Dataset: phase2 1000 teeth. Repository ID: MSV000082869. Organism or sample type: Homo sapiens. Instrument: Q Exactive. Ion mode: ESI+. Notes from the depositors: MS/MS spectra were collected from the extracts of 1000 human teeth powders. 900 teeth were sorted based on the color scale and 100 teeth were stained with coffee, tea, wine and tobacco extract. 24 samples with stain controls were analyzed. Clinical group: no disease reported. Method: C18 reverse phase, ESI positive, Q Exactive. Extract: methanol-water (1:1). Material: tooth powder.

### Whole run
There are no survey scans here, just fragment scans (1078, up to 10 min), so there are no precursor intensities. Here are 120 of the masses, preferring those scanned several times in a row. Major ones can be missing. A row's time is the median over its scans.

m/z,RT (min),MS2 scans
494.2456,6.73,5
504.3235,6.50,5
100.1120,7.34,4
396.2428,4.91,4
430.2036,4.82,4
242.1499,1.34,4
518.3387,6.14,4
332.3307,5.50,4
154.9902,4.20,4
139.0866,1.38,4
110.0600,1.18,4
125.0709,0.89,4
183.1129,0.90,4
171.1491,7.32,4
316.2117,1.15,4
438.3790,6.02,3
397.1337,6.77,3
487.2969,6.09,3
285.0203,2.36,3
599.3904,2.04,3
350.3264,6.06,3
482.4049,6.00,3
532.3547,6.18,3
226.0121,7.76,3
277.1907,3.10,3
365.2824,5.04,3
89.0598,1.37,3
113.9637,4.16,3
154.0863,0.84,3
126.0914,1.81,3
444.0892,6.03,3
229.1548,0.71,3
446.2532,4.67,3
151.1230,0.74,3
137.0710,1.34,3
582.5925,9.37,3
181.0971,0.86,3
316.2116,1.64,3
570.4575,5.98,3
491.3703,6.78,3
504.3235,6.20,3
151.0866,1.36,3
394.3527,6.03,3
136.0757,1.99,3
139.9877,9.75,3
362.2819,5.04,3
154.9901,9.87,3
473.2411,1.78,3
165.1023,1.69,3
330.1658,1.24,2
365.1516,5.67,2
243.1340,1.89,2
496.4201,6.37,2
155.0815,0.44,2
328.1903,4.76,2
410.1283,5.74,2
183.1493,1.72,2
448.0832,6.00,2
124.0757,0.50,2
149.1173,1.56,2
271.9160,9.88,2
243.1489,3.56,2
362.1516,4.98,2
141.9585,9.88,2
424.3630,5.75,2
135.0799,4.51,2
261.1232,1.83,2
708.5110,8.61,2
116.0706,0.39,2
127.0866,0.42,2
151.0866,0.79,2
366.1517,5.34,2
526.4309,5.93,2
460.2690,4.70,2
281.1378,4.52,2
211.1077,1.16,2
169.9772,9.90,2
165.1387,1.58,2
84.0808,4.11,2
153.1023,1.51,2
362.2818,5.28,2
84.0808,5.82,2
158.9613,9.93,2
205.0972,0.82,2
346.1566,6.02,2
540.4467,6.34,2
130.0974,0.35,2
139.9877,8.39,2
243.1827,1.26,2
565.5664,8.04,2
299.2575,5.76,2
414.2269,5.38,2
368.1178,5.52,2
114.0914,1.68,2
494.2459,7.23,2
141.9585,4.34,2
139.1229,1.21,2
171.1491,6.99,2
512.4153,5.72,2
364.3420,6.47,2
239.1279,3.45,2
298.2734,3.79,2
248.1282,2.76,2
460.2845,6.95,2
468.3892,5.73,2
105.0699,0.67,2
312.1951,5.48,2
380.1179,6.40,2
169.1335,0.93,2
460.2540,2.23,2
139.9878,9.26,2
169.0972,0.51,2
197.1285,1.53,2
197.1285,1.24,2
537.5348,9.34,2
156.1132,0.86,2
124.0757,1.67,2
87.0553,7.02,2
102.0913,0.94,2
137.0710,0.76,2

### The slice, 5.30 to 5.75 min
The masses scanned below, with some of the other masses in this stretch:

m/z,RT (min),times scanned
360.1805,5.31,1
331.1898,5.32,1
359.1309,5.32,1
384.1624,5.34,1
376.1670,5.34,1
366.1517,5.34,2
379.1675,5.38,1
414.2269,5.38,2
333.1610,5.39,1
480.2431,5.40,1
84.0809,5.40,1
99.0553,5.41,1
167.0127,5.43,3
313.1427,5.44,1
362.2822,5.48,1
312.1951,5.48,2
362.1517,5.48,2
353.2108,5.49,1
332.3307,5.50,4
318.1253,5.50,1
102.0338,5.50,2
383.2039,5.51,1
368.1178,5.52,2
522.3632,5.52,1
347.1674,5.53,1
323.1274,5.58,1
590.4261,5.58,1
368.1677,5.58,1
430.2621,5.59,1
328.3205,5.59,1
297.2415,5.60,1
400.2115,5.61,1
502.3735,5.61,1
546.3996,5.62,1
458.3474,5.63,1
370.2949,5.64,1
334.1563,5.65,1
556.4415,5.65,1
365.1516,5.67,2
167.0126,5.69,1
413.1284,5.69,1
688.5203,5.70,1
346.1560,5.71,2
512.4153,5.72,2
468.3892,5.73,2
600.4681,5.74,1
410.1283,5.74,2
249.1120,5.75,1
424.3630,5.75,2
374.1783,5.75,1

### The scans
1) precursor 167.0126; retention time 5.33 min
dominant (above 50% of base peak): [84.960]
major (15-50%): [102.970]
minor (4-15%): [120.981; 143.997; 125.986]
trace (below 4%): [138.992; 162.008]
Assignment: Likely inorganic or metal-containing ion. Estimated probability 0.80.

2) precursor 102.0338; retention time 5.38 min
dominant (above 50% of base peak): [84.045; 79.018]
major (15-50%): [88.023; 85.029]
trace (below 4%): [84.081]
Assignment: Unknown.

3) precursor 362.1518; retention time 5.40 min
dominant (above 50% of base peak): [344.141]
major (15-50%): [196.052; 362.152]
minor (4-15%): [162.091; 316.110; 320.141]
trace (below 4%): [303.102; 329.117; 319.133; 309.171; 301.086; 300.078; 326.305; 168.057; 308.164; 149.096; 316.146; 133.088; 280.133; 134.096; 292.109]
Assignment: Likely formula C20H24ClNO3 ([M+H]+, ion C20H25ClNO3+). Estimated probability 0.95.
Peaks: 162.091 = C10H12NO+ | 196.052 = C10H11ClNO+ | 316.110 = C18H19ClNO2+ (loss of C2H6O) | 320.141 = C18H23ClNO2+ (loss of C2H2O) | 344.141 = C20H23ClNO2+ (loss of H2O) | 362.152 = C20H25ClNO3+ precursor

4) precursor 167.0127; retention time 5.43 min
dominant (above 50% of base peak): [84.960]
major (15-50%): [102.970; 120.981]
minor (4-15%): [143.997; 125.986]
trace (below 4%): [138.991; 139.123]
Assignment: Likely inorganic or metal-containing ion. Estimated probability 0.80.

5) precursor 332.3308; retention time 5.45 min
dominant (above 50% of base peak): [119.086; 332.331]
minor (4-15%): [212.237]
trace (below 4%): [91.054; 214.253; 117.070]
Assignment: The ion is C23H42N+. Estimated probability 1.00. Likely class: Benzene and substituted derivatives.
Peaks: 119.086 = C9H11+ | 212.237 = C14H30N+ | 332.331 = C23H42N+ precursor

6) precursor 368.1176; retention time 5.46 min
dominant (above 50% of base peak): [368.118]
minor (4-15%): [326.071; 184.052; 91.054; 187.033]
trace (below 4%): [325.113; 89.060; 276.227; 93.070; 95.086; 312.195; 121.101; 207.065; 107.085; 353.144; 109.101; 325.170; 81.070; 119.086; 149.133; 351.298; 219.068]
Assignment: Mass differences fit C3H6 to 326.071, HNCO to 325.113. Tentative formulas, best first: C13H22NO11+ 0.64. Assuming C13H22NO11+: fragment formulas: 326.071 C10H16NO11+, 325.113 C12H21O10+, 207.065 C11H11O4+, 149.133 C11H17+, 121.101 C9H13+, 119.086 C9H11+, 109.101 C8H13+, 107.085 C8H11+, 95.086 C7H11+, 93.070 C7H9+, 91.054 C7H7+, 89.060 C4H9O2+, 81.070 C6H9+.

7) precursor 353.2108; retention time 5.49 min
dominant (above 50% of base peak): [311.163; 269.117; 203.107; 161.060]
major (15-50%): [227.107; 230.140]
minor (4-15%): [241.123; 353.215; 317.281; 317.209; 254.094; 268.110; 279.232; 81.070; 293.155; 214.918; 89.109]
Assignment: Best ion formula, uncertain: C23H29O3+. Estimated probability 0.64.
Peaks: 81.070 = C6H9+ | 161.060 = C10H9O2+ | 203.107 = C13H15O2+ | 227.107 = C15H15O2+ | 241.123 = C16H17O2+ | 269.117 = C17H17O3+ (loss of C6H12) | 293.155 = C20H21O2+ (loss of C3H8O) | 311.163 = C20H23O3+ (loss of C3H6) | 353.215 = C23H29O3+ precursor

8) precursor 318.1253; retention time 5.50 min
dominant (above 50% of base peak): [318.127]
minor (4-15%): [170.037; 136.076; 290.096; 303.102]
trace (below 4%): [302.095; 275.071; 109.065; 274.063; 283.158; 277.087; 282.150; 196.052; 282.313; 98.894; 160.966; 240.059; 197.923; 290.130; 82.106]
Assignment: Best ion formula, uncertain: C18H21ClNO2+. Estimated probability 0.81.
Peaks: 109.065 = C7H9O+ | 136.076 = C8H10NO+ | 170.037 = C8H9ClNO+ | 196.052 = C10H11ClNO+ | 274.063 = C15H13ClNO2+ (loss of C3H8) | 275.071 = C15H14ClNO2+• | 277.087 = C15H16ClNO2+• | 282.150 = C18H20NO2+ (loss of HCl) | 283.158 = C18H21NO2+• | 290.096 = C16H17ClNO2+ (loss of C2H4) | 290.130 = C17H21ClNO+ (loss of CO) | 302.095 = C17H17ClNO2+ (loss of CH4) | 303.102 = C17H18ClNO2+• | 318.127 = C18H21ClNO2+ precursor

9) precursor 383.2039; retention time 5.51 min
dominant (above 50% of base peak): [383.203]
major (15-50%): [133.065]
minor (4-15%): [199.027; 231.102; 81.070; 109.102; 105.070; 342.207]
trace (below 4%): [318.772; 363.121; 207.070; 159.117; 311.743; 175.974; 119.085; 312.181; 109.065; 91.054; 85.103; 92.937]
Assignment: Tributyl citrate, CCCCOC(=O)CC(O)(CC(=O)OCCCC)C(=O)OCCCC or a close isomer (C18H32O7, [M+Na]+). This ion alone may not settle the call. Estimated probability 0.92.
Peaks: 81.070 = C6H9+ | 91.054 = C7H7+ | 105.070 = C8H9+ | 109.065 = C7H9O+ | 109.102 = C8H13+ | 119.085 = C9H11+ | 133.065 = C9H9O+ | 159.117 = C12H15+ | 383.203 = C18H32NaO7+ precursor

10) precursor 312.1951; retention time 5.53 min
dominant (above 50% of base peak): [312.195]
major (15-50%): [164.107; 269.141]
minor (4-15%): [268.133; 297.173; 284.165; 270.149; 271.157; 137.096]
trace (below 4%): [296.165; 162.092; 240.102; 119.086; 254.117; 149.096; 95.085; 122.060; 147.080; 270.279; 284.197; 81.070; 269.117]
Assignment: Tentatively CC1=CC(=O)C(C(C)C)=CC1=Nc1cc(C(C)C)c(O)cc1C or a related isomer (C20H25NO2, [M+H]+). Estimated probability 0.51.
Peaks: 119.086 = C9H11+ | 137.096 = C9H13O+ | 162.092 = C10H12NO+ | 164.107 = C10H14NO+ | 240.102 = C15H14NO2+ (loss of C5H12) | 254.117 = C16H16NO2+ (loss of C4H10) | 268.133 = C17H18NO2+ (loss of C3H8) | 269.141 = C17H19NO2+• | 270.149 = C17H20NO2+ (loss of C3H6) | 271.157 = C17H21NO2+• | 284.165 = C18H22NO2+ (loss of C2H4) | 296.165 = C19H22NO2+ (loss of CH4) | 297.173 = C19H23NO2+• | 312.195 = C20H26NO2+ precursor
Possible structures for C20H25NO2 [M+H]+ (probability): CC1=CC(=O)C(C(C)C)=CC1=Nc1cc(C(C)C)c(O)cc1C, p=41% | other, p=59%

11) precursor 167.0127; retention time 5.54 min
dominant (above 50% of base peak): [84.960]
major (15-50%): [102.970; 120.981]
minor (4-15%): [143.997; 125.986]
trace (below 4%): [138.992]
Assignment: Likely inorganic or metal-containing ion. Estimated probability 0.80.

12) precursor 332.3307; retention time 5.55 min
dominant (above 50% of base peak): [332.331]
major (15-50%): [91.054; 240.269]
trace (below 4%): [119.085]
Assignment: Benzyl-dimethyl-tetradecylammonium, CCCCCCCCCCCCCC[N+](C)(C)Cc1ccccc1 or a close isomer (C23H42N, [M]+). Estimated probability 0.99.
Peaks: 91.054 = C7H7+ | 119.085 = C9H11+ | 240.269 = C16H34N+ (loss of C7H8) | 332.331 = C23H42N+ precursor

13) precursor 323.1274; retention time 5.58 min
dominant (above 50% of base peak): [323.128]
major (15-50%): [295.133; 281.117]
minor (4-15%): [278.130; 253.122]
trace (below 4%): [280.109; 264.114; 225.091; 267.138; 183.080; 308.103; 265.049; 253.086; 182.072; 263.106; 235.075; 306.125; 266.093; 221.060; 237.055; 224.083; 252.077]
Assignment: The ion is C20H19O4+. Estimated probability 0.99.
Peaks: 183.080 = C13H11O+ | 221.060 = C15H9O2+ | 225.091 = C15H13O2+ (loss of C5H6O2) | 235.075 = C16H11O2+ (loss of C4H8O2) | 237.055 = C15H9O3+ (loss of C5H10O) | 253.086 = C16H13O3+ (loss of C4H6O) | 253.122 = C17H17O2+ (loss of C3H2O2) | 263.106 = C18H15O2+ (loss of C2H4O2) | 264.114 = C18H16O2+• | 265.049 = C16H9O4+ (loss of C4H10) | 267.138 = C18H19O2+ (loss of C2O2) | 278.130 = C19H18O2+• | 280.109 = C18H16O3+• | 281.117 = C18H17O3+ (loss of C2H2O) | 295.133 = C19H19O3+ (loss of CO) | 323.128 = C20H19O4+ precursor

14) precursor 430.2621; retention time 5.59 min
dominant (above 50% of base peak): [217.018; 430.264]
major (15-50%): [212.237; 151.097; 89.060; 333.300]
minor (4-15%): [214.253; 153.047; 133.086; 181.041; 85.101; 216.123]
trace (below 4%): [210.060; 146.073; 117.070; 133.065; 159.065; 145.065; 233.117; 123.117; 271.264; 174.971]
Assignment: Low-mass fragments fit 133.086 C6H13O3+, 89.060 C4H9O2+, 85.101 C6H13+. Often a marker: 89.060 (polyethylene glycol unit); isomers are possible.

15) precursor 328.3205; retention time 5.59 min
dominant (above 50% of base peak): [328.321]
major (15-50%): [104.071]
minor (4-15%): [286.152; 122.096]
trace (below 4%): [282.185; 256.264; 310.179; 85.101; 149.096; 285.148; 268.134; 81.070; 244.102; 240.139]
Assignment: The ion is C20H42NO2+. Estimated probability 0.97.
Peaks: 81.070 = C6H9+ | 85.101 = C6H13+ | 104.071 = C4H10NO2+ | 122.096 = C8H12N+ | 256.264 = C16H34NO+ (loss of C4H8O) | 328.321 = C20H42NO2+ precursor

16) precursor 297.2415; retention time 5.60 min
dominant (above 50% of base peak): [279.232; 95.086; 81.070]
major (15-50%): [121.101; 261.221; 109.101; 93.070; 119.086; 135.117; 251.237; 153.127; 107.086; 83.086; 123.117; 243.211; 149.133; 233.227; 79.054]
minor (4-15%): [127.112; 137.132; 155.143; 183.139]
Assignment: The ion is C18H33O3+. Estimated probability 1.00.
Peaks: 79.054 = C6H7+ | 81.070 = C6H9+ | 83.086 = C6H11+ | 93.070 = C7H9+ | 95.086 = C7H11+ | 107.086 = C8H11+ | 109.101 = C8H13+ | 119.086 = C9H11+ | 121.101 = C9H13+ | 123.117 = C9H15+ | 127.112 = C8H15O+ | 135.117 = C10H15+ | 137.132 = C10H17+ | 149.133 = C11H17+ | 153.127 = C10H17O+ | 155.143 = C10H19O+ | 183.139 = C11H19O2+ | 233.227 = C17H29+ (loss of CH2O2 + H2O) | 243.211 = C18H27+ (loss of 3 H2O) | 251.237 = C17H31O+ (loss of CH2O2) | 261.221 = C18H29O+ (loss of 2 H2O) | 279.232 = C18H31O2+ (loss of H2O)

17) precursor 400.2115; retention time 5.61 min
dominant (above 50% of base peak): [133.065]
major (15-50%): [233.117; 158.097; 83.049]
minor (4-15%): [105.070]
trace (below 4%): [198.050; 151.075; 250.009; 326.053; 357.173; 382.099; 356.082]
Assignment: The ion is C23H30NO5+. Estimated probability 0.97. Likely class: Benzene and substituted derivatives.
Peaks: 83.049 = C5H7O+ | 105.070 = C8H9+ | 133.065 = C9H9O+ | 158.097 = C11H12N+ | 233.117 = C14H17O3+

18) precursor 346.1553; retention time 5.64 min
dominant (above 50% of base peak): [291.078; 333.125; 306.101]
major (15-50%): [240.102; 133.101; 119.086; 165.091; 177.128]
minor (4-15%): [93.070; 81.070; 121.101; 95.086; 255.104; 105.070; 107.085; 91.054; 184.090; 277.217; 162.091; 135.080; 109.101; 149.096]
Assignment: Best ion formula, uncertain: C20H25ClNO2+. A better scan would help confirm this. Much of the strong signal is not assigned to this ion.

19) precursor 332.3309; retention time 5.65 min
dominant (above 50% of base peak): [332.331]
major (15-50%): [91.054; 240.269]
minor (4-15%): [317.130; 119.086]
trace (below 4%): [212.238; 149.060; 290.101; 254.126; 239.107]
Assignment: Benzyl-dimethyl-tetradecylammonium, CCCCCCCCCCCCCC[N+](C)(C)Cc1ccccc1 or a close isomer (C23H42N, [M]+). Estimated probability 0.95.
Peaks: 91.054 = C7H7+ | 119.086 = C9H11+ | 240.269 = C16H34N+ (loss of C7H8) | 332.331 = C23H42N+ precursor

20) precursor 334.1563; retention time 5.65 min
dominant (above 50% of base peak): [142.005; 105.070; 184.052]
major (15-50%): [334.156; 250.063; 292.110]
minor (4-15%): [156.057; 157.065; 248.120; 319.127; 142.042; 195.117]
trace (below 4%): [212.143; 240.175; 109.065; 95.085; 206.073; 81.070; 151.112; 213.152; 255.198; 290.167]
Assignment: Likely formula C19H24ClNO2 ([M+H]+, ion C19H25ClNO2+). Estimated probability 0.79.
Peaks: 105.070 = C8H9+ | 142.005 = C6H5ClNO+ | 142.042 = C7H9ClN+ | 156.057 = C8H11ClN+ | 157.065 = C11H9O+ | 184.052 = C9H11ClNO+ | 195.117 = C15H15+ | 248.120 = C15H19ClN+ (loss of C4H6O2) | 250.063 = C13H13ClNO2+ (loss of C6H12) | 292.110 = C16H19ClNO2+ (loss of C3H6) | 334.156 = C19H25ClNO2+ precursor

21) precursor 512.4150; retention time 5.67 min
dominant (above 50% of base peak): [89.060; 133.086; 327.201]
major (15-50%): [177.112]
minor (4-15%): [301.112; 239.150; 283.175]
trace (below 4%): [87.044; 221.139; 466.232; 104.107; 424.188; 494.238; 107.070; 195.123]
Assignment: Likely formula C26H54O8 ([M+NH4]+, ion C26H58NO8+). Estimated probability 0.96.
Peaks: 89.060 = C4H9O2+ | 133.086 = C6H13O3+ | 177.112 = C8H17O4+ | 239.150 = C10H23O6+ | 283.175 = C12H27O7+ | 327.201 = C14H31O8+

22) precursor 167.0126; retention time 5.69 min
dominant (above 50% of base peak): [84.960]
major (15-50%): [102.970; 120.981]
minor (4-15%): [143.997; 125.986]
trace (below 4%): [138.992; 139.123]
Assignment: Likely inorganic or metal-containing ion. Estimated probability 0.80.

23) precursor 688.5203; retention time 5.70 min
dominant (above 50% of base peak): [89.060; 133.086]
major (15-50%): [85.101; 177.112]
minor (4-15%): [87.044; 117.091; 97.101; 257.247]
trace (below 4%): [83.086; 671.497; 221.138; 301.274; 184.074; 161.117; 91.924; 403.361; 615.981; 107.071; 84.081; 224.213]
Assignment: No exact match. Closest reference: Polidocanol, CCCCCCCCCCCCOCCOCCOCCOCCOCCOCCOCCOCCOCCO ([M+NH4]+ 600.4681), shifted by +88.0524 (+C4H8O2). That gives C34H70O12 ([M+NH4]+). The scaffold is a hypothesis.
Peaks: 83.086 = C6H11+ | 85.101 = C6H13+ | 87.044 = C4H7O2+ | 89.060 = C4H9O2+ | 97.101 = C7H13+ | 107.071 = C4H11O3+ | 117.091 = C6H13O2+ | 133.086 = C6H13O3+ | 161.117 = C8H17O3+ | 177.112 = C8H17O4+ | 221.138 = C10H21O5+ | 257.247 = C16H33O2+ | 301.274 = C18H37O3+ | 671.497 = C34H71O12+ (loss of NH3)

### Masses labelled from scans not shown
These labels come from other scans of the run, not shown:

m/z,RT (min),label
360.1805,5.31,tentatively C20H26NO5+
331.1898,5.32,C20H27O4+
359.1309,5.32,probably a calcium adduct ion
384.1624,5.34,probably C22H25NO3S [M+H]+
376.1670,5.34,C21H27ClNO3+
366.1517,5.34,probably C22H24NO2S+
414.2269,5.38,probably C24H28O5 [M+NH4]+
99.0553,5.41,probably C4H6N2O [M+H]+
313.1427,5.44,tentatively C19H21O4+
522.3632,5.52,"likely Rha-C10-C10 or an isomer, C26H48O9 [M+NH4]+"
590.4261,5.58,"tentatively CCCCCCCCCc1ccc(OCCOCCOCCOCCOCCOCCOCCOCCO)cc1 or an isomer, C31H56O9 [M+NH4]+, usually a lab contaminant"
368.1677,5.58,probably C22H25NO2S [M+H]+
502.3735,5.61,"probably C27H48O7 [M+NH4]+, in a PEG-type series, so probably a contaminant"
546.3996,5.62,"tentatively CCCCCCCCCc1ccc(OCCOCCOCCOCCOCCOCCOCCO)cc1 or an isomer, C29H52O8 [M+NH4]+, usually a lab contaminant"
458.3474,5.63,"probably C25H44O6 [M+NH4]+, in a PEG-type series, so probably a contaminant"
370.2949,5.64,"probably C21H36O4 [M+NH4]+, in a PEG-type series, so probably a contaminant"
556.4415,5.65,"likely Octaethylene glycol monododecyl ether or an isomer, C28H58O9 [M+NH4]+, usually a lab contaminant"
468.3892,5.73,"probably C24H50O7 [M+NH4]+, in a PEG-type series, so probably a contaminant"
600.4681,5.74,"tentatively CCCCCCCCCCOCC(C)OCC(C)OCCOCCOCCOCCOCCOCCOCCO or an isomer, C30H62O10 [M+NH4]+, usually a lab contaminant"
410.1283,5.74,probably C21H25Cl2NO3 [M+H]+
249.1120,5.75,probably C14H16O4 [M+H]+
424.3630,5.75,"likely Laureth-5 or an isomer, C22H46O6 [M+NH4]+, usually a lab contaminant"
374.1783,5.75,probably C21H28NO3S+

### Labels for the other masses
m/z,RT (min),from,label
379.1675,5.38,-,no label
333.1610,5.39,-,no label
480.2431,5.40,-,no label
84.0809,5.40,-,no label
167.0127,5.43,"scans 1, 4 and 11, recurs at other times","probably an inorganic or metal-containing ion (perhaps background, or a peak's tail)"
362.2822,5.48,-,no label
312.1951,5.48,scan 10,"tentatively CC1=CC(=O)C(C(C)C)=CC1=Nc1cc(C(C)C)c(O)cc1C or an isomer, C20H25NO2 [M+H]+"
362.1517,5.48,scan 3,probably C20H24ClNO3 [M+H]+
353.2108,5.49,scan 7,tentatively C23H29O3+
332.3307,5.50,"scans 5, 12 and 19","Benzyl-dimethyl-tetradecylammonium or an isomer, C23H42N [M]+, usually a lab contaminant"
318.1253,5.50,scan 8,tentatively C18H21ClNO2+
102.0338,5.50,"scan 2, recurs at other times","no label (perhaps background, or a peak's tail)"
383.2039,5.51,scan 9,"likely Tributyl citrate or an isomer, C18H32O7 [M+Na]+, usually a lab contaminant"
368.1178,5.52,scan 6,no label
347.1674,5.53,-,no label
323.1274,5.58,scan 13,C20H19O4+
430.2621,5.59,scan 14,no label
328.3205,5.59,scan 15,C20H42NO2+
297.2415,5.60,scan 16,C18H33O3+
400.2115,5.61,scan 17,C23H30NO5+
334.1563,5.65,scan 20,probably C19H24ClNO2 [M+H]+
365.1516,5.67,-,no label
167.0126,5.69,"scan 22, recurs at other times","probably an inorganic or metal-containing ion (perhaps background, or a peak's tail)"
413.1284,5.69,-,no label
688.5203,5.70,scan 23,"probably C34H70O12 [M+NH4]+, in a PEG-type series, so probably a contaminant"
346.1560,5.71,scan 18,tentatively C20H25ClNO2+ (the spectrum may be mixed)
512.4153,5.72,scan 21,"probably C26H54O8 [M+NH4]+, in a PEG-type series, so probably a contaminant"